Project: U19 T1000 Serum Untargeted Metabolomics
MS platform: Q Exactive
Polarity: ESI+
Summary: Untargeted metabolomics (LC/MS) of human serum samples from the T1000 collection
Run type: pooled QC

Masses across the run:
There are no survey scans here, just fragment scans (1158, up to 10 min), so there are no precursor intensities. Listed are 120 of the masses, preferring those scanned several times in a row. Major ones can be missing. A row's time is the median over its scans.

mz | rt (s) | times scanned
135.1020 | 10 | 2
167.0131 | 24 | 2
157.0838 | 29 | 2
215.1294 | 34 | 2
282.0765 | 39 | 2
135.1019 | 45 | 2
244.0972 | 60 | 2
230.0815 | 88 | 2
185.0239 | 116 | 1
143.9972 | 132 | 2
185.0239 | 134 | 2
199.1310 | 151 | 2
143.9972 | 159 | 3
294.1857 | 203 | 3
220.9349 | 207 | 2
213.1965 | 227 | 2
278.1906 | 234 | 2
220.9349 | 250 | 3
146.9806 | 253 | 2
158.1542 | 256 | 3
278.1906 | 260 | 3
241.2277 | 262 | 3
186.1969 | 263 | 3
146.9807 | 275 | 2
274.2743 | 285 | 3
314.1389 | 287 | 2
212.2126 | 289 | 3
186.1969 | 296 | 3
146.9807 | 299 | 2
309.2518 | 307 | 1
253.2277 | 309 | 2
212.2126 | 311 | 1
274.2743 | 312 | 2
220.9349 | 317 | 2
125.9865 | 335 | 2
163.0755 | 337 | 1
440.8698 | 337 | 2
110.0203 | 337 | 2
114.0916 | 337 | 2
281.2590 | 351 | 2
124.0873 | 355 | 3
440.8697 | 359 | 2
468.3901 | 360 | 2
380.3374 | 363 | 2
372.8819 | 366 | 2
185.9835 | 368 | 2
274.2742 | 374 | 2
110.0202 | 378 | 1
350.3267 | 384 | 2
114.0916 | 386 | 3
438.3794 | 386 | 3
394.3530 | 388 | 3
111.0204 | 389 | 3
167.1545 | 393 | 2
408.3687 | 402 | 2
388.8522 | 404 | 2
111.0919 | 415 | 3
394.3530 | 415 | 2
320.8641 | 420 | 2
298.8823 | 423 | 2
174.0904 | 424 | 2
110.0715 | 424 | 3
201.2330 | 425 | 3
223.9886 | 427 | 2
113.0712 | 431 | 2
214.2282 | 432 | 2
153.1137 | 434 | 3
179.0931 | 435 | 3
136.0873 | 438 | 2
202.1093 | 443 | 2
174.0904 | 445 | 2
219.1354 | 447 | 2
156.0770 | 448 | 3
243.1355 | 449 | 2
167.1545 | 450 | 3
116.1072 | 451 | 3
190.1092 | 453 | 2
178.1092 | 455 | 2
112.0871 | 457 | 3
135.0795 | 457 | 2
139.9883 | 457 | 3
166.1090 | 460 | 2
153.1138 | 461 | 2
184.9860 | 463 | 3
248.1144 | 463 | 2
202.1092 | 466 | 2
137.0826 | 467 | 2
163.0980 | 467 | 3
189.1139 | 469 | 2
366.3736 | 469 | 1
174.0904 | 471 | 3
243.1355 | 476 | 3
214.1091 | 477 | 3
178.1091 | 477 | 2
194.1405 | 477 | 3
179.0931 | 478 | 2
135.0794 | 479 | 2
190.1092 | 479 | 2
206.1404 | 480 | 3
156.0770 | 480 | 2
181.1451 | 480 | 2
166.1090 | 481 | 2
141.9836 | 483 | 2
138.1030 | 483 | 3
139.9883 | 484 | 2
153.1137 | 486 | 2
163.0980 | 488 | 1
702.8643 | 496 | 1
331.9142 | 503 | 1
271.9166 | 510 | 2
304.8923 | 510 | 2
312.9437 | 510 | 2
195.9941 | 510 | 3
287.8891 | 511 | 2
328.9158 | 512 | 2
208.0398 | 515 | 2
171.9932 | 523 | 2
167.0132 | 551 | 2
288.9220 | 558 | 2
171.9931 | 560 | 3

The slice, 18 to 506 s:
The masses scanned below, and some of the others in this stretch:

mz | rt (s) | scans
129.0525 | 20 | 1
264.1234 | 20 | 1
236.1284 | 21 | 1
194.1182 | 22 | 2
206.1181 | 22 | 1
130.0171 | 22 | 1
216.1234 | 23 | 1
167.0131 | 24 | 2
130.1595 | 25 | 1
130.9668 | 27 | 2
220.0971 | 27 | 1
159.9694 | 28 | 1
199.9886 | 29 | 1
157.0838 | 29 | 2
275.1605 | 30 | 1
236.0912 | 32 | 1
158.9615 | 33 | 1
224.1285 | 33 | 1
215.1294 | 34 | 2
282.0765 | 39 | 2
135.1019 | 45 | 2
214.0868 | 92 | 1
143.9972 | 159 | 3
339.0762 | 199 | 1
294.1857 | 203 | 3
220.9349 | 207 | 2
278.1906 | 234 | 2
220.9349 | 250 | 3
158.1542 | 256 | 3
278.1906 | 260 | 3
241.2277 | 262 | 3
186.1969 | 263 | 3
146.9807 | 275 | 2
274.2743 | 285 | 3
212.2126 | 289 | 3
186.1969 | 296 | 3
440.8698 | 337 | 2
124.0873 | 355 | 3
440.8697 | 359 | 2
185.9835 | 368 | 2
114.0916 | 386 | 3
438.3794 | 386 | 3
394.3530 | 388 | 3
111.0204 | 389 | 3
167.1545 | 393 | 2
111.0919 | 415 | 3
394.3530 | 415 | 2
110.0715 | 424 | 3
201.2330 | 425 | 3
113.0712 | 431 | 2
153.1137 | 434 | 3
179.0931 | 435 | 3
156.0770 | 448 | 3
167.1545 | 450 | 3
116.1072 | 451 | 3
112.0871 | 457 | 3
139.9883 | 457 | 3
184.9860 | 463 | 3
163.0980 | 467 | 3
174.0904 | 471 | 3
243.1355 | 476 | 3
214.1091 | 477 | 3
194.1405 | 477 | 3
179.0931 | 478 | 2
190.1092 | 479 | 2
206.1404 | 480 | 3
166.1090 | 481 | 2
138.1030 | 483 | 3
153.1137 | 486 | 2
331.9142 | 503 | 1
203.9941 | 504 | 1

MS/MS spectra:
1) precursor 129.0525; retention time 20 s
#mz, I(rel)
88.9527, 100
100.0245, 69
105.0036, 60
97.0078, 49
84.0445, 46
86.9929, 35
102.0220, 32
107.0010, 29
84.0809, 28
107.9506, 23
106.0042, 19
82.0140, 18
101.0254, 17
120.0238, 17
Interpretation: By mass alone: 84.0445 C4H6NO+. Often a marker: 84.0445 (glutamate or glutamine fragment); isomers are possible. No formula scored well. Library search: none.

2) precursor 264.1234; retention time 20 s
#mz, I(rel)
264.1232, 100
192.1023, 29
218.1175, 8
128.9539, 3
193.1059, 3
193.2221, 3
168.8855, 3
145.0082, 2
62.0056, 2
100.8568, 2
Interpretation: Losses from the precursor: CH2O2 to 218.1175. Ion formula C14H18NO4+; adduct and structure open. This scan alone may not settle the call. (p = 0.92)

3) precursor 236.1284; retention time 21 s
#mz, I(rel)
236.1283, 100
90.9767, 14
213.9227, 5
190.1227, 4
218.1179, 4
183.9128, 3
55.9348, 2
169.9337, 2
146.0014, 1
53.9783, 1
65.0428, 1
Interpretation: Losses from the precursor: H2O to 218.1179, CH2O2 to 190.1227. Ion formula probably C13H18NO3+. This spectrum alone may not be enough to confirm it.

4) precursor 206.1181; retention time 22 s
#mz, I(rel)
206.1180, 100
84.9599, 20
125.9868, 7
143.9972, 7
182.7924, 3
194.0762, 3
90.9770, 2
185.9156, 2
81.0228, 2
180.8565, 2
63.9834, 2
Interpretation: Ion formula C12H16NO2+; adduct and structure open. Another ion of the same compound would help confirm this.

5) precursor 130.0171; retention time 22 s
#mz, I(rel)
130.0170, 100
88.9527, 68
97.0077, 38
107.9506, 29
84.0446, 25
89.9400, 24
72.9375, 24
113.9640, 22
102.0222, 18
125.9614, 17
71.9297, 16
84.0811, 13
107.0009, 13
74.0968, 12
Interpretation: Losses from the precursor: CO to 102.0222. No formula scored well. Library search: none.

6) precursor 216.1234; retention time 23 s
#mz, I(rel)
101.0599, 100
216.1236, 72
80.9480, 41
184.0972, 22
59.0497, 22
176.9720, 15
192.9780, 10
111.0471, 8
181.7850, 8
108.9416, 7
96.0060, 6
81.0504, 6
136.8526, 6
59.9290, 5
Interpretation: Losses from the precursor: CH4O to 184.0972. Assigned product ions: 184.0972 C9H14NO3+, 101.0599 C5H9O2+, 59.0497 C3H7O+. Tentatively 1-(4-methoxy-4-oxobutyl)pyrrolidine-2-carboxylic acid, COC(=O)CCCN1CCCC1C(=O)O (C10H17NO4, [M+H]+). (p = 0.62). Class: Carboxylic acids and derivatives.
Chance of each structure for C10H17NO4 [M+H]+:
- 1-(4-methoxy-4-oxobutyl)pyrrolidine-2-carboxylic acid, COC(=O)CCCN1CCCC1C(=O)O (0.62)
- none of these (0.38)

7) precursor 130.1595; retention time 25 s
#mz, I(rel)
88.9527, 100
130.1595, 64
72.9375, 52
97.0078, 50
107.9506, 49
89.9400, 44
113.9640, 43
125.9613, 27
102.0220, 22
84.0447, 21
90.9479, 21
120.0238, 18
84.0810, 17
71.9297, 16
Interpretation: Ion formula probably C8H20N+. This scan alone may not settle the call. Some main peaks are unassigned, so the spectrum may be mixed.

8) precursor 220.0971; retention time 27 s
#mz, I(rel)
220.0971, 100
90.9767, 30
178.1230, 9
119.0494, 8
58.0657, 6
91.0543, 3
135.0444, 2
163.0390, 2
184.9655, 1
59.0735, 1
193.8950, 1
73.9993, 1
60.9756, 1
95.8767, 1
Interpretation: Ion formula probably C12H14NO3+. This scan alone may not settle the call.

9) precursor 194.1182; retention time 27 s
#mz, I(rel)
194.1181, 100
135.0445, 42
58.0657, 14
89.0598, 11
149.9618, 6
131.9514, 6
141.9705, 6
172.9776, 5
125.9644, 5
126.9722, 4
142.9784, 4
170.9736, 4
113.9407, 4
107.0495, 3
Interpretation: Losses from the precursor: C3H9N to 135.0445. Assigned product ions: 135.0445 C8H7O2+, 107.0495 C7H7O+, 58.0657 C3H8N+. Ion formula probably C11H16NO2+. (p = 0.66).
Chance of each structure for C11H16NO2 [M]+:
- (3-carboxyphenyl)methyl-trimethylazanium, C[N+](C)(C)Cc1cccc(C(=O)O)c1 (0.40)
- (4-carboxyphenyl)methyl-trimethylazanium, C[N+](C)(C)Cc1ccc(C(=O)O)cc1 (0.05)
- none of these (0.55)

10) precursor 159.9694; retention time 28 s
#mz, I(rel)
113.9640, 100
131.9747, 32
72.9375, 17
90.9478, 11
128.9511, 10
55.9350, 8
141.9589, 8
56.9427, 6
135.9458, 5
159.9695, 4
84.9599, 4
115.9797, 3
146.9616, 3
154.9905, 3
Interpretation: Likely inorganic or metal-containing ion. (p = 0.80)

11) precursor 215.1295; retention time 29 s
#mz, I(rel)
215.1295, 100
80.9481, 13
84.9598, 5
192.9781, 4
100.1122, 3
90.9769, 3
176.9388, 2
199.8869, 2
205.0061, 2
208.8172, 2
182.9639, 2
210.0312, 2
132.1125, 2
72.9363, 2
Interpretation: Likely inorganic or metal-containing ion. (p = 0.80)

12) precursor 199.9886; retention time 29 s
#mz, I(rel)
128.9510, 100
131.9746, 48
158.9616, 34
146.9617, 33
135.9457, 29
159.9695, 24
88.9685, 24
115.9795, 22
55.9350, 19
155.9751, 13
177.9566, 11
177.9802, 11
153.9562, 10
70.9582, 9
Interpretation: Likely inorganic or metal-containing ion. (p = 0.80)

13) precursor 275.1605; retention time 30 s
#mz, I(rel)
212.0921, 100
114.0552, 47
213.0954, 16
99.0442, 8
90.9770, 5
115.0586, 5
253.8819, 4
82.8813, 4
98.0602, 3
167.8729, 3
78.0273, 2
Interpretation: By mass alone: 114.0552 C5H8NO2+, 99.0442 C5H7O2+. Candidate ion formulas, none certain: C12H23N2O5+, score 0.59. If right, neutral C12H22N2O5, [M+H]+. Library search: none.

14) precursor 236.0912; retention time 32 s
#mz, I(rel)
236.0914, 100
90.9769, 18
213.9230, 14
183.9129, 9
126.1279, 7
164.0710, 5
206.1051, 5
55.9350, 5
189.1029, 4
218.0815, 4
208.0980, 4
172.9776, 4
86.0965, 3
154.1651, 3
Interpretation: Losses from the precursor: H2O to 218.0815. By mass alone: 86.0965 C5H12N+. Often a marker: 86.0965 (leucine or isoleucine immonium); isomers are possible. No formula scored well. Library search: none.

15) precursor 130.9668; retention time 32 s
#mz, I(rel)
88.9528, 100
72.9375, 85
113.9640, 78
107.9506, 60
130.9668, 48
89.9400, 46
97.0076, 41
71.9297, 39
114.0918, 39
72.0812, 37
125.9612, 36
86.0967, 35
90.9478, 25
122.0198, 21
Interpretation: Likely iron adduct ion: FeC2H5NO2+. (p = 0.97)

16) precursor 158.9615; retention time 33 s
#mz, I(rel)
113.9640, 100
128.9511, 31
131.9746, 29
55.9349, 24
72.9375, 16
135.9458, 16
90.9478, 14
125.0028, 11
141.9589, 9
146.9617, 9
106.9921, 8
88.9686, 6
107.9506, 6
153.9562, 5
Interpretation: Likely salt cluster ion. (p = 0.80)

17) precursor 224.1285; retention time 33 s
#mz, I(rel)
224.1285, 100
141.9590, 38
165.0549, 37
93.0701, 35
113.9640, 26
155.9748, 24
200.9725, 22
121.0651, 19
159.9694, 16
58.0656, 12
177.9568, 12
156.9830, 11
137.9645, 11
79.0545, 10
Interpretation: Losses from the precursor: C3H9N to 165.0549. Peaks explained: 165.0549 C9H9O3+, 121.0651 C8H9O+, 93.0701 C7H9+, 58.0656 C3H8N+. Ion formula C12H18NO3+; adduct and structure open.

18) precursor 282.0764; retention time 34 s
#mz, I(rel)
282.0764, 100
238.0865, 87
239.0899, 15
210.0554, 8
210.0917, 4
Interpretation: Losses from the precursor: CO2 to 238.0865. Ion C16H12NO4+, likely [M+H]+ of C16H11NO4; structure open. (p = 0.82)

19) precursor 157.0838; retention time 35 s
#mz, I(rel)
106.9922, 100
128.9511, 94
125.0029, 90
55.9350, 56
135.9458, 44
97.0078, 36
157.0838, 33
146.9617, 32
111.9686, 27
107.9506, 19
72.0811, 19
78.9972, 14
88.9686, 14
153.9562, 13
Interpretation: Ion formula probably C6H14NaO3+. Another ion of the same compound would help confirm this. Some main peaks are unassigned, so the spectrum may be mixed.

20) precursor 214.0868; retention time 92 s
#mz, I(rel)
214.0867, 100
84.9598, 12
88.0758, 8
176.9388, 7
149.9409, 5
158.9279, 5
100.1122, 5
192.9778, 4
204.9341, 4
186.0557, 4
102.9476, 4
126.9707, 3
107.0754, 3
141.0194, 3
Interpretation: Losses from the precursor: C2H4 to 186.0557. By mass alone: 88.0758 C4H10NO+. No formula scored well. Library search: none.

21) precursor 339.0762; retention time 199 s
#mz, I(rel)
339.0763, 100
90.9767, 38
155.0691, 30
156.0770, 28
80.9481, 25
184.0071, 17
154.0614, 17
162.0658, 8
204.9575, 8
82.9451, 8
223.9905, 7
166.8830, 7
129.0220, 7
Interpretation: Ion C13H15N4O5S+, likely [M+H]+ of C13H14N4O5S; structure open. (p = 0.97).
Chance of each structure for C13H14N4O5S [M+H]+:
- COc1cc(NS(=O)(=O)c2ccc(NC=O)cc2)nc(OC)n1 (0.48)
- COc1cc(OC)nc(NS(=O)(=O)c2ccc(NC=O)cc2)n1 (in silico) (0.07)
- none of these (0.45)

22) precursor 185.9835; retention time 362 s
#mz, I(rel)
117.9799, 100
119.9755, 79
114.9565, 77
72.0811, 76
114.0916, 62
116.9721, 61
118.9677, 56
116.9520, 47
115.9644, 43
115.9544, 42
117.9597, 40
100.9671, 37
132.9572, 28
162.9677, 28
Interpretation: Likely inorganic or metal-containing ion. (p = 0.80)

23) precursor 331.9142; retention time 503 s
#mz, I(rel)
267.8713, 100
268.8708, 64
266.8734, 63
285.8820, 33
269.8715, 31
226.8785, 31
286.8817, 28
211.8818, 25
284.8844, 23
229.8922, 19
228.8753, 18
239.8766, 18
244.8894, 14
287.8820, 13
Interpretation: Likely inorganic or metal-containing ion. (p = 0.80)

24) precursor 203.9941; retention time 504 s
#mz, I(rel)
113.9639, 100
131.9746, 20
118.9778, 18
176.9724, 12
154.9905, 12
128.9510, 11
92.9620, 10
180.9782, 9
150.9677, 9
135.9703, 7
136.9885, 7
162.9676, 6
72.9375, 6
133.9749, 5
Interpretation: Likely inorganic or metal-containing ion. (p = 0.65)

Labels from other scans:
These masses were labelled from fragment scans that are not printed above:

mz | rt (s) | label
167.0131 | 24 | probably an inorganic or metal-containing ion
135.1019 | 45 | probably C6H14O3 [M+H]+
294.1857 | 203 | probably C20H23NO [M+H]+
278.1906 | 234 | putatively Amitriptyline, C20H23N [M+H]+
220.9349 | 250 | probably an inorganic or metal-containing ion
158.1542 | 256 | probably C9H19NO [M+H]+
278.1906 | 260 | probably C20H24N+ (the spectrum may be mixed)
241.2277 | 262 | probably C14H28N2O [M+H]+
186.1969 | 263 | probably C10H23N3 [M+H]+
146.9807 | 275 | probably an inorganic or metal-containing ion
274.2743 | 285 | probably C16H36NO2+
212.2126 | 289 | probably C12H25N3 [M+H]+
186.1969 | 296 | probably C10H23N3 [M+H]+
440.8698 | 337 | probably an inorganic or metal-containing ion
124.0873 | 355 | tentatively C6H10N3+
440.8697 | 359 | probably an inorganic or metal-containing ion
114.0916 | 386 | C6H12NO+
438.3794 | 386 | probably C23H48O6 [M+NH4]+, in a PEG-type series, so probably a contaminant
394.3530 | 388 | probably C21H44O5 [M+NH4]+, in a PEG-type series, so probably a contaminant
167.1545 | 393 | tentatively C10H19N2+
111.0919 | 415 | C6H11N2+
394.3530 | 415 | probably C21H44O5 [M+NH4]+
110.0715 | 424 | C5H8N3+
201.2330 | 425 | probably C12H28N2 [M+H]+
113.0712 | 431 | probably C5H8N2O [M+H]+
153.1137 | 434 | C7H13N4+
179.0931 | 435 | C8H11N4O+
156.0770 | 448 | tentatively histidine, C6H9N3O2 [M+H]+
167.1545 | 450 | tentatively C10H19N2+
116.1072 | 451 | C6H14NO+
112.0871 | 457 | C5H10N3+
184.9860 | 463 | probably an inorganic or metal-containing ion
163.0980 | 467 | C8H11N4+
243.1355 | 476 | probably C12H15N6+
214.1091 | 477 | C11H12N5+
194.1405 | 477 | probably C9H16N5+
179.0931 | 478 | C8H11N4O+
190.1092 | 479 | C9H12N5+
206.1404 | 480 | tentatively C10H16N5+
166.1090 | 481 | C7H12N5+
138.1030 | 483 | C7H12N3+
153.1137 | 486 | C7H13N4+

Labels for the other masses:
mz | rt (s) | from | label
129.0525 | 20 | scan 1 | unlabelled
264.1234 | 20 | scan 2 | probably C14H18NO4+
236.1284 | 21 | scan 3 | tentatively C13H18NO3+
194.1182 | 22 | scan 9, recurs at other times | tentatively C11H16NO2+ (perhaps background, or a peak's tail)
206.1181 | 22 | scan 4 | probably C12H16NO2+
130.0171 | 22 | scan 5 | unlabelled
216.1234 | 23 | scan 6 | tentatively 1-(4-methoxy-4-oxobutyl)pyrrolidine-2-carboxylic acid, C10H17NO4 [M+H]+
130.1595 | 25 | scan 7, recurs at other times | tentatively C8H20N+ (the spectrum may be mixed) (perhaps background, or a peak's tail)
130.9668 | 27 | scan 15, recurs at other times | probably an iron adduct ion (perhaps background, or a peak's tail)
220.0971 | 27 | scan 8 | tentatively C12H14NO3+
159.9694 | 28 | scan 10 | probably an inorganic or metal-containing ion
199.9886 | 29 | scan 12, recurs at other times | probably an inorganic or metal-containing ion (perhaps background, or a peak's tail)
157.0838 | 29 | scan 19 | tentatively C6H14NaO3+ (the spectrum may be mixed)
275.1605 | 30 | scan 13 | unlabelled
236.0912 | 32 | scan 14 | unlabelled
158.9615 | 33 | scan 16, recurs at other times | probably a salt cluster ion (perhaps background, or a peak's tail)
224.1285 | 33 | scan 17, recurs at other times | probably C12H18NO3+ (perhaps background, or a peak's tail)
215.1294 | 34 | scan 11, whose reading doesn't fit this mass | unlabelled
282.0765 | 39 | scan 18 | probably C16H11NO4 [M+H]+
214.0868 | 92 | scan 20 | unlabelled
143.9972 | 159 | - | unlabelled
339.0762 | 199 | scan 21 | probably C13H14N4O5S [M+H]+
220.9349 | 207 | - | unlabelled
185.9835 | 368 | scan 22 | probably an inorganic or metal-containing ion
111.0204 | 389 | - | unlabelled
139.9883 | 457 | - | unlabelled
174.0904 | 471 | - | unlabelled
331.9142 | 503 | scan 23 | probably an inorganic or metal-containing ion
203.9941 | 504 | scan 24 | probably an inorganic or metal-containing ion